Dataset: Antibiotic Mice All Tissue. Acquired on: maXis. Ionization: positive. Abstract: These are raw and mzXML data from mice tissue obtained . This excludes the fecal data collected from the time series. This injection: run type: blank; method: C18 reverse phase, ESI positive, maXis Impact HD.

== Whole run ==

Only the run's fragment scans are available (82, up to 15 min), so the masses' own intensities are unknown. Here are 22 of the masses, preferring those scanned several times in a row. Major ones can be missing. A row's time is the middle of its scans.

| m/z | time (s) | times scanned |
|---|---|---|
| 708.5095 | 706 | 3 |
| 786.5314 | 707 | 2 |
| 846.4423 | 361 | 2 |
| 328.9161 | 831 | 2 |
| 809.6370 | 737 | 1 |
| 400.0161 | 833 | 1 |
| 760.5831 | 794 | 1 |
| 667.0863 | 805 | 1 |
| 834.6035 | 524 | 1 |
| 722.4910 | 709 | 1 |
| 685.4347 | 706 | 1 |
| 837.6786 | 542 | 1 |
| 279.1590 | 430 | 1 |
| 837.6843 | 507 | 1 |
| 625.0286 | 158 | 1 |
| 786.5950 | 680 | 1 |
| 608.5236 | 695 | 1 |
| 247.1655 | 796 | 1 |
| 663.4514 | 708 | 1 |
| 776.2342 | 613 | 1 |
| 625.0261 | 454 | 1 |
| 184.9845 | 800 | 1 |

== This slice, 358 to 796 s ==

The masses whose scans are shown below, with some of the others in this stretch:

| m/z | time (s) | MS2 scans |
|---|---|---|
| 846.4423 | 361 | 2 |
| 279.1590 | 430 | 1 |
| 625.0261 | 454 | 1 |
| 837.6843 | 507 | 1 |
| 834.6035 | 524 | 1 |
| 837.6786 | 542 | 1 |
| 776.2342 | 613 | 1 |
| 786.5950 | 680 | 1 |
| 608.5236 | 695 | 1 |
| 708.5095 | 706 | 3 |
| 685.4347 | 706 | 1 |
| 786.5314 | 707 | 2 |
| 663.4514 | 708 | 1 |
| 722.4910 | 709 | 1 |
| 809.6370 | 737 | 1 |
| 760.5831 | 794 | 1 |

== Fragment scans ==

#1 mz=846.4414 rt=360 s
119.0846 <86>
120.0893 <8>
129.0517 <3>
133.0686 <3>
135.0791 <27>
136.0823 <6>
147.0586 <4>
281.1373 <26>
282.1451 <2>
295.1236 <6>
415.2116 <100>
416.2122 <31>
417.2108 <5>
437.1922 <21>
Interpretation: Tentative composition C48H64NO12+. Another ion of the same compound would help confirm this. Estimated probability 0.72.
Annotated peaks: 119.0846 = C9H11+; 135.0791 = C9H11O+; 281.1373 = C15H21O5+; 415.2116 = C24H31O6+; 417.2108 = C20H33O9+

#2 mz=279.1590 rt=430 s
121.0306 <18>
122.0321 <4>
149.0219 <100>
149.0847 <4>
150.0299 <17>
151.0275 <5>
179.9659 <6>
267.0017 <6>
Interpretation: Likely formula C16H22O4 ([M+H]+, ion C16H23O4+). Estimated probability 0.95. Likely class: Benzene and substituted derivatives.
Annotated peaks: 149.0219 = C8H5O3+; 150.0299 = C8H6O3+•

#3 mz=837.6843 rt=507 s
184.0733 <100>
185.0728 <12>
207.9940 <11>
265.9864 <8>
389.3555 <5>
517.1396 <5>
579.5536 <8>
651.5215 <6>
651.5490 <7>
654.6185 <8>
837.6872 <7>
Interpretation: A weak lead: SM 44:4;O2, C49H93N2O6P, [M+H]+. Estimated probability 0.70.
Annotated peaks: 184.0733 = C5H15NO4P+; 651.5215 = C38H72N2O4P+; 651.5490 = C40H76O4P+; 654.6185 = C44H80NO2+; 837.6872 = C49H94N2O6P+ precursor

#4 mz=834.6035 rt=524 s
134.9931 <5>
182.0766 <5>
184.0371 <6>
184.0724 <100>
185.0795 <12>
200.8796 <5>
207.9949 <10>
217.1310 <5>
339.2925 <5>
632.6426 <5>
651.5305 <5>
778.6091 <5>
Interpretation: PC 40:6, C48H84NO8P, [M+H]+; phosphatidylcholine by its class-specific fragments. Only the total of carbons and double bonds is known.
Annotated peaks: 184.0371 = C4H11NO5P+; 184.0724 = C5H15NO4P+; 185.0795 = C9H13O4+; 778.6091 = C46H85NO6P+

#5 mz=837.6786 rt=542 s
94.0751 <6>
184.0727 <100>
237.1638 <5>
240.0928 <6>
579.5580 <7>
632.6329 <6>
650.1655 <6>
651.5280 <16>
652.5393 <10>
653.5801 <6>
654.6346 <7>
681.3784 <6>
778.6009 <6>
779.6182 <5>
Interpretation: The ion is C47H95N2NaO6P+. Another ion of the same compound would help confirm this. Estimated probability 0.91.
Annotated peaks: 237.1638 = C18H21+; 778.6009 = C44H86NNaO6P+

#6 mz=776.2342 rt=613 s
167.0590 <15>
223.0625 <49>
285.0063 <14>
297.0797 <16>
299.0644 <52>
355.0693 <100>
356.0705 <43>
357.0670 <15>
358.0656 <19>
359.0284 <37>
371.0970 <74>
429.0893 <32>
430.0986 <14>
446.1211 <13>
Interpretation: Reads as siloxane background ion. A better scan would help confirm this. Estimated probability 0.93.

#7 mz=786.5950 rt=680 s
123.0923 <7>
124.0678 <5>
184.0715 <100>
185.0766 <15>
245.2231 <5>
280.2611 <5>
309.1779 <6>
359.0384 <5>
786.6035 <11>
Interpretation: Fragments are those of a phosphatidylcholine. Mass fits PC 36:2, C44H84NO8P, as [M+H]+.
Annotated peaks: 184.0715 = C5H15NO4P+; 280.2611 = C18H34NO+; 786.6035 = C44H85NO8P+ precursor

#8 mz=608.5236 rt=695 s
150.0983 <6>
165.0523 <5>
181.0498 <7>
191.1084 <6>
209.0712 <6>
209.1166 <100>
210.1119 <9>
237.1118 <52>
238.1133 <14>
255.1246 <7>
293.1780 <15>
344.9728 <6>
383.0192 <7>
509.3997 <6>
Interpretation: Tentative composition C37H70NO5+. Estimated probability 0.59.
Annotated peaks: 181.0498 = C9H9O4+; 209.1166 = C12H17O3+; 210.1119 = C11H16NO3+; 237.1118 = C13H17O4+

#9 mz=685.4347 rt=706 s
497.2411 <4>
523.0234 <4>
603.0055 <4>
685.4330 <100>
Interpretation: The ion is C42H63NaO4P+. Another ion of the same compound would help confirm this.

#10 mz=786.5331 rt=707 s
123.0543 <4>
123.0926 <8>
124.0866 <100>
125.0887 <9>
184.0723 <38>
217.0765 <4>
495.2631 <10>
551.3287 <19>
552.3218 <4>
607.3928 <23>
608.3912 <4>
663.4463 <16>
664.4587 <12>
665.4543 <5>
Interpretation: Tentative composition C42H77NO10P+. A better scan would help confirm this. Some main peaks are unassigned, so the spectrum may be mixed.

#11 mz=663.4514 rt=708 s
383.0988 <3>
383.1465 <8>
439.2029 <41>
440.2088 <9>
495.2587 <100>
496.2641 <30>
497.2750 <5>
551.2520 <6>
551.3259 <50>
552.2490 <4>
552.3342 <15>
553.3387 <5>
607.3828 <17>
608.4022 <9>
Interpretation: Likely Tris(2,4-di-tert-butylphenyl)phosphate, CC(C)(C)c1ccc(OP(=O)(Oc2ccc(C(C)(C)C)cc2C(C)(C)C)Oc2ccc(C(C)(C)C)cc2C(C)(C)C)c(C(C)(C)C)c1 (C42H63O4P, [M+H]+). Some main peaks are unassigned, so the spectrum may be mixed.

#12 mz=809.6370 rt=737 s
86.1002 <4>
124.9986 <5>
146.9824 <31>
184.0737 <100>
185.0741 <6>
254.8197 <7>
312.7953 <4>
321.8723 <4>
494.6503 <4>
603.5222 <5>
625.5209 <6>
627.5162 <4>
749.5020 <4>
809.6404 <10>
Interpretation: Tentative composition C43H90N2O9P+. Estimated probability 0.55.
Annotated peaks: 184.0737 = C5H15NO4P+; 809.6404 = C43H90N2O9P+ precursor

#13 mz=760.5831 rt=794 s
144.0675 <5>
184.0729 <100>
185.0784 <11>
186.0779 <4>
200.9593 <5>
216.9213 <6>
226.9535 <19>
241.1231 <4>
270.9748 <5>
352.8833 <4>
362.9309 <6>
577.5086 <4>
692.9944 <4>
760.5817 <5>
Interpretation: Fragments are those of a phosphatidylcholine. Mass fits PC 34:1, C42H82NO8P, as [M+H]+.
Annotated peaks: 184.0729 = C5H15NO4P+; 241.1231 = C16H17O2+; 760.5817 = C42H83NO8P+ precursor

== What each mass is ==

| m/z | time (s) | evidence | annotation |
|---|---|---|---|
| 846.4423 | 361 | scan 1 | tentatively C48H64NO12+ |
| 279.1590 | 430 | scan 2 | probably C16H22O4 [M+H]+ |
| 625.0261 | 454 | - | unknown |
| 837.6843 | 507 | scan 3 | tentatively SM 44:4;O2, C49H93N2O6P [M+H]+ |
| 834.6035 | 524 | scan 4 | PC 40:6, C48H84NO8P [M+H]+ |
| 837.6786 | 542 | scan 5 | probably C47H95N2NaO6P+ |
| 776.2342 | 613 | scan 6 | probably a siloxane background ion |
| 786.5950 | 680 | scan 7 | PC 36:2, C44H84NO8P [M+H]+ |
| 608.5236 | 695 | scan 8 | tentatively C37H70NO5+ |
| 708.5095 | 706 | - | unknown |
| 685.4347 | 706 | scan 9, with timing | probably [M+Na]+ of the molecule that gives 663.4514 (likely Tris(2,4-di-tert-butylphenyl)phosphate), usually a lab contaminant |
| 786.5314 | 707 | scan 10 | tentatively C42H77NO10P+ (the spectrum may be mixed) |
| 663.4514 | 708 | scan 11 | likely Tris(2,4-di-tert-butylphenyl)phosphate, C42H63O4P [M+H]+ (the spectrum may be mixed), usually a lab contaminant |
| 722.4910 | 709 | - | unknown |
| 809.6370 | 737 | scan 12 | tentatively C43H90N2O9P+ |
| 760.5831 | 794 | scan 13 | PC 34:1, C42H82NO8P [M+H]+ |

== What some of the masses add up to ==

- At 708 s, 2 masses probably come from one molecule, likely Tris(2,4-di-tert-butylphenyl)phosphate (C42H63O4P), usually a lab contaminant: 663.4514 [M+H]+ and 685.4347 [M+Na]+.